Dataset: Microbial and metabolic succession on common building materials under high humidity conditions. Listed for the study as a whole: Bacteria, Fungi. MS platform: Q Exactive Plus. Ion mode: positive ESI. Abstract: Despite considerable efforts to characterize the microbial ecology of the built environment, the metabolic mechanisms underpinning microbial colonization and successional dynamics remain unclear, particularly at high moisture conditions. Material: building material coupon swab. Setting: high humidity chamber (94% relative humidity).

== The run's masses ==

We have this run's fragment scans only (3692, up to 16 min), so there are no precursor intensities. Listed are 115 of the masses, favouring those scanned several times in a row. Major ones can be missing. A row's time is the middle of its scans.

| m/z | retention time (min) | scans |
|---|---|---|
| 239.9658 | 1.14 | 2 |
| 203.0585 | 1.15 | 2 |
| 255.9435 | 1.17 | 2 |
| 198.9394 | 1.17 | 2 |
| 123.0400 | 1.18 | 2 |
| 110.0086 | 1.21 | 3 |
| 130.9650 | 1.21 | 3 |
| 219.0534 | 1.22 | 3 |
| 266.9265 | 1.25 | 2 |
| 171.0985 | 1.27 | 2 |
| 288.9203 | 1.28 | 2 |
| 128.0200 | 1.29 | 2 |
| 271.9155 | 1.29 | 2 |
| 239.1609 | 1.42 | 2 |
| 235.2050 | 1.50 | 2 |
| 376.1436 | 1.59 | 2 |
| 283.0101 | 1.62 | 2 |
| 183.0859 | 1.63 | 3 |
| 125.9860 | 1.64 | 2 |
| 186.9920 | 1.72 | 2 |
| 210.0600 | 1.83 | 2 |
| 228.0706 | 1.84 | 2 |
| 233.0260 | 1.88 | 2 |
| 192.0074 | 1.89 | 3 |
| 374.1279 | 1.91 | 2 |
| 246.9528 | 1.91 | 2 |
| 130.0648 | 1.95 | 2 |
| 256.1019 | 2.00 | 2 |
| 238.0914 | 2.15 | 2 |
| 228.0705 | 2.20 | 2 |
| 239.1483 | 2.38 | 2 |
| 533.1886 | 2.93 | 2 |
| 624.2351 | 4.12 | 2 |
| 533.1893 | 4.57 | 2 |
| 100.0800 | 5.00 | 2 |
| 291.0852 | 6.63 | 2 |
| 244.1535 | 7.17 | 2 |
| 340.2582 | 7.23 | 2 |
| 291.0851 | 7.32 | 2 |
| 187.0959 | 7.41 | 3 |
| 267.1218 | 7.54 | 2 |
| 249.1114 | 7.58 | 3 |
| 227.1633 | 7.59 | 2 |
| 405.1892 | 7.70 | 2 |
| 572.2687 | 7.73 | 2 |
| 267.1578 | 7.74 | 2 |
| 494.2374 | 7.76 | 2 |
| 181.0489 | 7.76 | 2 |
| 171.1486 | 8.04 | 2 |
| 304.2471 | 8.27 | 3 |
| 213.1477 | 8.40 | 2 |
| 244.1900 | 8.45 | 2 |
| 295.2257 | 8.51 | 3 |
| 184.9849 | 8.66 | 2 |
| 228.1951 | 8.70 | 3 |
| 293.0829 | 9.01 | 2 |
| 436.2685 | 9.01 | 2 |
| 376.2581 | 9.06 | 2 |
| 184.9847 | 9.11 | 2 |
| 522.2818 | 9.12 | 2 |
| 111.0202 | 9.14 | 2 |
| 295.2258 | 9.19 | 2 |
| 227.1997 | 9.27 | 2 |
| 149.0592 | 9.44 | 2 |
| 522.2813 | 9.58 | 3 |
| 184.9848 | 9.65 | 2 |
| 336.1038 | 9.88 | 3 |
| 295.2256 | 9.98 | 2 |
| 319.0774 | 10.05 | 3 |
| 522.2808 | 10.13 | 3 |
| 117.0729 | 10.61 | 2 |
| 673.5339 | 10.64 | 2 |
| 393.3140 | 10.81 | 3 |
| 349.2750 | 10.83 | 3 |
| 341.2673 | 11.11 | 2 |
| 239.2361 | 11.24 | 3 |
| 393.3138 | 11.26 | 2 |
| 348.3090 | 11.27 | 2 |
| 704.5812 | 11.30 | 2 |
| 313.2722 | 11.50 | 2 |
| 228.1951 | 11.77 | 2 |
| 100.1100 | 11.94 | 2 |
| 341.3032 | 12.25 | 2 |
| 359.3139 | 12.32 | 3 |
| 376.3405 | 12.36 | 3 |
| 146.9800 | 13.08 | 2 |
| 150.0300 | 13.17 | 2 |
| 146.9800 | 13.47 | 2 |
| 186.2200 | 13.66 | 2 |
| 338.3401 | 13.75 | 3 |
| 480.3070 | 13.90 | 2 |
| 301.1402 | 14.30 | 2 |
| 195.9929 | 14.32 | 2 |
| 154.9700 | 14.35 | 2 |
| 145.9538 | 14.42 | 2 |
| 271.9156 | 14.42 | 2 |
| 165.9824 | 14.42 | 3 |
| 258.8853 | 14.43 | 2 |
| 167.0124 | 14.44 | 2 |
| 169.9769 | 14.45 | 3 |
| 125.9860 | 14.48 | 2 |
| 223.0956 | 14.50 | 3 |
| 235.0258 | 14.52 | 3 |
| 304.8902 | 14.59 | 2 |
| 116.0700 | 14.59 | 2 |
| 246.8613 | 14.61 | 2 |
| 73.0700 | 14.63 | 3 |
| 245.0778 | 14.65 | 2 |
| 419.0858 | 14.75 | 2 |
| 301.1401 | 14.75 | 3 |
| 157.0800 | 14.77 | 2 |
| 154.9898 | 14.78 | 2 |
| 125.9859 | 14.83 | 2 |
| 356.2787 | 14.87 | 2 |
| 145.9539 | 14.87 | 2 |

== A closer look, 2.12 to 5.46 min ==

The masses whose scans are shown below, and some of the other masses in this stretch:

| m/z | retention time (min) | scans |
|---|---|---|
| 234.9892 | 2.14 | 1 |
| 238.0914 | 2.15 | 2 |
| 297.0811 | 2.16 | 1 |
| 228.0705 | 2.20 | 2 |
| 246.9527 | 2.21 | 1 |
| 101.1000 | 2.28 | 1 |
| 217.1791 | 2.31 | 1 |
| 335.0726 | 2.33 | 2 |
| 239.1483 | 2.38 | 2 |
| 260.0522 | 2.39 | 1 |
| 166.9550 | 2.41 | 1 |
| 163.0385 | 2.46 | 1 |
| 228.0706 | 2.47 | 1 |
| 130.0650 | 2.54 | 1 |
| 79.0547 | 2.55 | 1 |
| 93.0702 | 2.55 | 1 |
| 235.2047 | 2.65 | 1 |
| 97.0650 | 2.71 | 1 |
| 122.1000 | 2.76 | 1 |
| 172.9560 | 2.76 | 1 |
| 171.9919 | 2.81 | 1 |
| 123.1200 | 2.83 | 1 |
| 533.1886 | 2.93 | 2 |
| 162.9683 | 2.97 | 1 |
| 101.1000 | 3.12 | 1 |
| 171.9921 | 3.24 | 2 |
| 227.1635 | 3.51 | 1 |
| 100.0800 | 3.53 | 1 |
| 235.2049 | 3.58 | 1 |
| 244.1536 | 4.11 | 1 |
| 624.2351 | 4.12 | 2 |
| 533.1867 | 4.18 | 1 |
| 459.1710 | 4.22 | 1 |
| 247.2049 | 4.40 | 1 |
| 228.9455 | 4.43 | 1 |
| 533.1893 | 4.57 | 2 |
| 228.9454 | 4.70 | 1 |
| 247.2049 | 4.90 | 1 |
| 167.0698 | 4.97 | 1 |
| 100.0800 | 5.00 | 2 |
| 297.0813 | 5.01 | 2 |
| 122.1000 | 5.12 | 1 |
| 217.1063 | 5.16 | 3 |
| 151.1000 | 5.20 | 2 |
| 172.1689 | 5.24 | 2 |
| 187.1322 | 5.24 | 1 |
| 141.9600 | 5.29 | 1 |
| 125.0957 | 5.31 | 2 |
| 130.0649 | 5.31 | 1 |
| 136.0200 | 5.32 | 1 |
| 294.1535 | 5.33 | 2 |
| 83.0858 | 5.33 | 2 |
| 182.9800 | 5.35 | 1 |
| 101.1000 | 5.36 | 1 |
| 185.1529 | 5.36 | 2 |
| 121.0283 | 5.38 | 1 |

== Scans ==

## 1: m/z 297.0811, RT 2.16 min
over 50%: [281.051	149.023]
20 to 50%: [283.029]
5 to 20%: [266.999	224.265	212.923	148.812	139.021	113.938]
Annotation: Reads as siloxane background ion. (p = 0.95)

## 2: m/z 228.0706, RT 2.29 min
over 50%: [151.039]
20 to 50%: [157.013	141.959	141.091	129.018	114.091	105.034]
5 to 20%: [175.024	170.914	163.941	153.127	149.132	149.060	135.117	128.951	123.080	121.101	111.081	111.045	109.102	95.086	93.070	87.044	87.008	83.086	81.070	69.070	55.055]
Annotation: Composition C6H14NO8+; not identified further. A better scan would help confirm this. Much of the strong signal is not assigned to this ion.

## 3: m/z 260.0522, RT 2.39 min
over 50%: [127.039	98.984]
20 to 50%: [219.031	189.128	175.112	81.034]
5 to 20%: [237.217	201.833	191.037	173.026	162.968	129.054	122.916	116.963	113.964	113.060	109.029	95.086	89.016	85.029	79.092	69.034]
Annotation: Composition C6H15NO8P+; not identified further. (p = 0.99).
Annotated peaks:
- 69.034: C4H5O+
- 81.034: C5H5O+
- 85.029: C4H5O2+
- 98.984: H4O4P+
- 109.029: C6H5O2+
- 113.060: C6H9O2+
- 127.039: C6H7O3+
- 129.054: C6H9O3+

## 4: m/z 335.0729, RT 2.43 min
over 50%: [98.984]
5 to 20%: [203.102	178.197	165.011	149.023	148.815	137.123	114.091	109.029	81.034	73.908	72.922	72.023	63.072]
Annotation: Tentative composition C9H20O11P+. (p = 0.67).
Annotated peaks:
- 81.034: C5H5O+
- 98.984: H4O4P+
- 109.029: C6H5O2+
- 149.023: C8H5O3+
Possible structures for C9H19O11P [M+H]+ (probability):
- 0.12 O=P(O)(O)OCC(CO)OC1OC(CO)C(O)C(O)C1O
- 0.08 Glycerylphosphoinositol, O=P(O)(OCC(O)CO)OC1C(O)C(O)C(O)C(O)C1O
- 0.06 O=P(O)(O)OCC(O)COC1C(CO)OC(O)C(O)C1O
- 0.05 1-galactosyl-glycerol 3-phosphate, O=P(O)(O)OCC(O)COC1OC(CO)C(O)C(O)C1O
- 0.69 other

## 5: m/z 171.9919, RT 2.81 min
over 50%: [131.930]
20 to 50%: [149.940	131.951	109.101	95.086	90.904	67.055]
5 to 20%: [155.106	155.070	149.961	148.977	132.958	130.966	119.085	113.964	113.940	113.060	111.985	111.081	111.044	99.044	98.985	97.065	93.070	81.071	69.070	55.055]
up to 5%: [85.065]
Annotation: Not annotated.

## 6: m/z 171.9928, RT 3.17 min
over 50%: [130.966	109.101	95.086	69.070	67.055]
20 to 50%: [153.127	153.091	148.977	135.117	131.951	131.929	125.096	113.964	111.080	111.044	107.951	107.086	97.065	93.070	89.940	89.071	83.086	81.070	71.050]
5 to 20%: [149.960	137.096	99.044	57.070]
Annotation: No annotation.

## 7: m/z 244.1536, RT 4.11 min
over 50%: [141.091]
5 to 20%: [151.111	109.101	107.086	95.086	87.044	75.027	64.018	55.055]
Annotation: Composition C12H22NO4+; not identified further. (p = 1.00). Class: Carboxylic acids and derivatives.
Annotated peaks:
- 55.055: C4H7+
- 87.044: C4H7O2+
- 95.086: C7H11+
- 107.086: C8H11+
- 109.101: C8H13+
- 141.091: C8H13O2+
- 151.111: C10H15O+

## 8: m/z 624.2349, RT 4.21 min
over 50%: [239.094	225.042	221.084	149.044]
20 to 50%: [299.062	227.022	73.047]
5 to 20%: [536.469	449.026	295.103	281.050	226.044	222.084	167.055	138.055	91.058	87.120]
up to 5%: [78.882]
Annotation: Reads as siloxane background ion. (p = 0.95)

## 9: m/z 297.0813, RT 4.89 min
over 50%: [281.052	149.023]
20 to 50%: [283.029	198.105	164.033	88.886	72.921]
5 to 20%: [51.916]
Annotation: Reads as siloxane background ion. (p = 0.95)

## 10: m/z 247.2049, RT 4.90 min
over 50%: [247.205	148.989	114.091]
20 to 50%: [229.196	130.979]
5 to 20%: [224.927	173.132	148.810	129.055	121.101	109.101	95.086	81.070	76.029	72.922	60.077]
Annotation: Tentative composition C17H27O+. Much of the strong signal is not assigned to this ion.

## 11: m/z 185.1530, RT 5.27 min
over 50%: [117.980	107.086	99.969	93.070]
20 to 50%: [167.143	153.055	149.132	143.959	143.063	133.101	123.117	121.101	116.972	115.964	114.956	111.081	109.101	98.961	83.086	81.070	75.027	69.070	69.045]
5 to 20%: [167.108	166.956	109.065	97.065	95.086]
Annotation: Likely formula C11H20O2 ([M+H]+, ion C11H21O2+).

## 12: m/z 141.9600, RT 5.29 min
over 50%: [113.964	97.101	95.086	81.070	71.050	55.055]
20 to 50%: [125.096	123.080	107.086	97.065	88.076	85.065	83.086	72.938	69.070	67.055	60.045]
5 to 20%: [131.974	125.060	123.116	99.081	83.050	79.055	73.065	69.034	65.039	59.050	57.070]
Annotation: Unknown.

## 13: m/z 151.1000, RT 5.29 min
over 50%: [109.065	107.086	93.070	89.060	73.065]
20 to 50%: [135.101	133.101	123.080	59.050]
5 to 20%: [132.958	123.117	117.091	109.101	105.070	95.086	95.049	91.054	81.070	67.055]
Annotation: Low-mass fragments fit 109.101 C8H13+, 107.086 C8H11+, 105.070 C8H9+, 95.086 C7H11+, 95.049 C6H7O+, 93.070 C7H9+, 91.054 C7H7+, 81.070 C6H9+.

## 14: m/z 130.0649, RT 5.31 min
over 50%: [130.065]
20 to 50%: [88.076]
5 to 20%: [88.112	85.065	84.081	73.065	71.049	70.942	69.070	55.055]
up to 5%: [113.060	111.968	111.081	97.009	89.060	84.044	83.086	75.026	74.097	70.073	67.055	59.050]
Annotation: Tentative composition C9H8N+. The call may need more than this one scan.

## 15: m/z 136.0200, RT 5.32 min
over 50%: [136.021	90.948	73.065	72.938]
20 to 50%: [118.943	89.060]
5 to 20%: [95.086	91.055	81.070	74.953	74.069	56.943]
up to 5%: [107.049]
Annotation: Not annotated.

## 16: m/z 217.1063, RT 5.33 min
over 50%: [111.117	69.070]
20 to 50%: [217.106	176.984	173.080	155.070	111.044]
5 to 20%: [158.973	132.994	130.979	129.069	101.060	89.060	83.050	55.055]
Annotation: Likely formula C10H16O5 ([M+H]+, ion C10H17O5+). (p = 0.88).
Annotated peaks:
- 55.055: C4H7+
- 69.070: C5H9+
- 83.050: C5H7O+
- 89.060: C4H9O2+
- 101.060: C5H9O2+
- 111.044: C6H7O2+
- 111.117: C8H15+
- 155.070: C8H11O3+
- 173.080: C8H13O4+
- 217.106: C10H17O5+ (precursor)

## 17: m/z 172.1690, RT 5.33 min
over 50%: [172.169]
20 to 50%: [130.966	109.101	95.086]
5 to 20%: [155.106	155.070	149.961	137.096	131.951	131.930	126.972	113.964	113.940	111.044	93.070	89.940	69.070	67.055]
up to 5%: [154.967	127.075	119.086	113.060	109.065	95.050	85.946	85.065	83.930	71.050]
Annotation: Tentative composition C10H22NO+.

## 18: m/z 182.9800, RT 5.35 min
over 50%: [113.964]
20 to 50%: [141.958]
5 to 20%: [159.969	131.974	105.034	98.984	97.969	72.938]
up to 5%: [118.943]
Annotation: Reads as inorganic or metal-containing ion. (p = 0.80)

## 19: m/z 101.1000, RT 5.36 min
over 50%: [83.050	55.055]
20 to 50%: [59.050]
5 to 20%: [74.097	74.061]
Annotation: No annotation.

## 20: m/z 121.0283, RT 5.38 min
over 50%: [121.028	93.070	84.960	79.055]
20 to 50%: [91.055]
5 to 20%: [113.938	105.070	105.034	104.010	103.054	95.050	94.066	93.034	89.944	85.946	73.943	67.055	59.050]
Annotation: Tentative composition C7H5O2+. A better scan would help confirm this. Much of the strong signal is not assigned to this ion.

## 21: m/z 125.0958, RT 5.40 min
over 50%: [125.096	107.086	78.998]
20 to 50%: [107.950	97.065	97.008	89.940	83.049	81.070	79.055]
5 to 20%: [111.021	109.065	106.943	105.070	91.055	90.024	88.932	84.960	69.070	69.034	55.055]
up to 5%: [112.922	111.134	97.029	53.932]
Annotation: Composition C8H13O+; not identified further. A better scan would help confirm this.

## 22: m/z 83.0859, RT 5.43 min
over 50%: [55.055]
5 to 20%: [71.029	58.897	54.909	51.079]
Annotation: Precursor loses C2H4 to 55.055. Low-mass fragments fit 55.055 C4H7+. Tentative formulas, best first: C6H11+ 0.27.

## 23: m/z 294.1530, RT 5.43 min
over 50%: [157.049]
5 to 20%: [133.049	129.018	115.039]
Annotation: [M+NH4]+ of C12H20O7, probably Triethyl citrate, CCOC(=O)CC(O)(CC(=O)OCC)C(=O)OCC. (p = 0.88). Class: Carboxylic acids and derivatives.
Annotated peaks:
- 115.039: C5H7O3+
- 129.018: C5H5O4+
- 133.049: C5H9O4+
- 157.049: C7H9O4+
Possible structures for C12H20O7 [M+NH4]+ (probability):
- 0.88 Triethyl citrate, CCOC(=O)CC(O)(CC(=O)OCC)C(=O)OCC
- 0.12 other

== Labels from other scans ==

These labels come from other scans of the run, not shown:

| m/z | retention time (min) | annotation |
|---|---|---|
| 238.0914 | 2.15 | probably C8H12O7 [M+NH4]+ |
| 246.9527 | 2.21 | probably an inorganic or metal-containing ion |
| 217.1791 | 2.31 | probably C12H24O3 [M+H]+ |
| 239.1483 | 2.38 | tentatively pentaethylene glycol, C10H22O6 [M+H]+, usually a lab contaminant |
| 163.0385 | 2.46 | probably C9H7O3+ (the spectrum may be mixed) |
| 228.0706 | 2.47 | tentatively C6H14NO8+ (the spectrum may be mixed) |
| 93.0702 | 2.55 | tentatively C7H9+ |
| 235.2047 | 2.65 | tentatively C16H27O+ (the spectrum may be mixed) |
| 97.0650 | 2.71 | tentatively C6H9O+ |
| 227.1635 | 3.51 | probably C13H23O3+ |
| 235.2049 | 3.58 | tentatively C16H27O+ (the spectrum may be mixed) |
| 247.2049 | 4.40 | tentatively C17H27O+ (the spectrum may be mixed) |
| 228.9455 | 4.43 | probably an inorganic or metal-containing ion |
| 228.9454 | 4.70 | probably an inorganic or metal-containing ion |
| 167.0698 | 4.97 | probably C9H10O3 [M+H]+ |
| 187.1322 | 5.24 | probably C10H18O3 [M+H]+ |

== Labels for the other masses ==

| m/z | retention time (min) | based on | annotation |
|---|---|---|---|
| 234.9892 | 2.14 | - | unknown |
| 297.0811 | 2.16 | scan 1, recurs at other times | probably a siloxane background ion (perhaps background, or a peak's tail) |
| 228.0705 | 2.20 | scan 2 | probably C6H14NO8+ (the spectrum may be mixed) |
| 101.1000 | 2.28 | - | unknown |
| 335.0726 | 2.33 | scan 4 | tentatively C9H20O11P+ |
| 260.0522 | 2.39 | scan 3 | C6H15NO8P+ |
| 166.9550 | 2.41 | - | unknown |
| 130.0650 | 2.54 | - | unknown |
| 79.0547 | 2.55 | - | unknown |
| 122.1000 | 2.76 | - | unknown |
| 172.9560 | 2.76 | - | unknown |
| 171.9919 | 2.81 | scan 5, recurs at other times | unknown (perhaps background, or a peak's tail) |
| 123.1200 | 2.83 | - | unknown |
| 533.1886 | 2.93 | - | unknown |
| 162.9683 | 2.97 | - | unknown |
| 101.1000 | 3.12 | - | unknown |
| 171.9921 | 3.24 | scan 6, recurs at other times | unknown (perhaps background, or a peak's tail) |
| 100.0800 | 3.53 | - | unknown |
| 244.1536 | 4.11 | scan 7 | C12H22NO4+ |
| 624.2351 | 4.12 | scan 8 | probably a siloxane background ion |
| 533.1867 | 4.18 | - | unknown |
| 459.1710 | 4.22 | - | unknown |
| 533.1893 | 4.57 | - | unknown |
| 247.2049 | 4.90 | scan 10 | tentatively C17H27O+ (the spectrum may be mixed) |
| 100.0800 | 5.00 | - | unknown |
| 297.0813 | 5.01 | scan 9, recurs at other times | probably a siloxane background ion (perhaps background, or a peak's tail) |
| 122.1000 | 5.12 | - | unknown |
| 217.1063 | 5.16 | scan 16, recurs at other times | probably C10H16O5 [M+H]+ (perhaps background, or a peak's tail) |
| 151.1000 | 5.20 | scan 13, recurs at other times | unknown (perhaps background, or a peak's tail) |
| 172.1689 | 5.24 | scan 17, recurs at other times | tentatively C10H22NO+ (perhaps background, or a peak's tail) |
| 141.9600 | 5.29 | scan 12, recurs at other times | unknown (perhaps background, or a peak's tail) |
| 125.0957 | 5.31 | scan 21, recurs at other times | probably C8H13O+ (perhaps background, or a peak's tail) |
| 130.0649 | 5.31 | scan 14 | tentatively C9H8N+ |
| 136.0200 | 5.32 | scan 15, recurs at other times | unknown (perhaps background, or a peak's tail) |
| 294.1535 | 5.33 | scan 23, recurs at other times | likely Triethyl citrate, C12H20O7 [M+NH4]+, usually a lab contaminant (perhaps background, or a peak's tail) |
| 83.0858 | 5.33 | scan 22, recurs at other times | unknown (perhaps background, or a peak's tail) |
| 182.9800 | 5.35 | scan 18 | probably an inorganic or metal-containing ion |
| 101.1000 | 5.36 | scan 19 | unknown |
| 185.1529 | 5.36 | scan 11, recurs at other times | probably C11H20O2 [M+H]+ (perhaps background, or a peak's tail) |
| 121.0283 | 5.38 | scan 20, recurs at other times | tentatively C7H5O2+ (the spectrum may be mixed) (perhaps background, or a peak's tail) |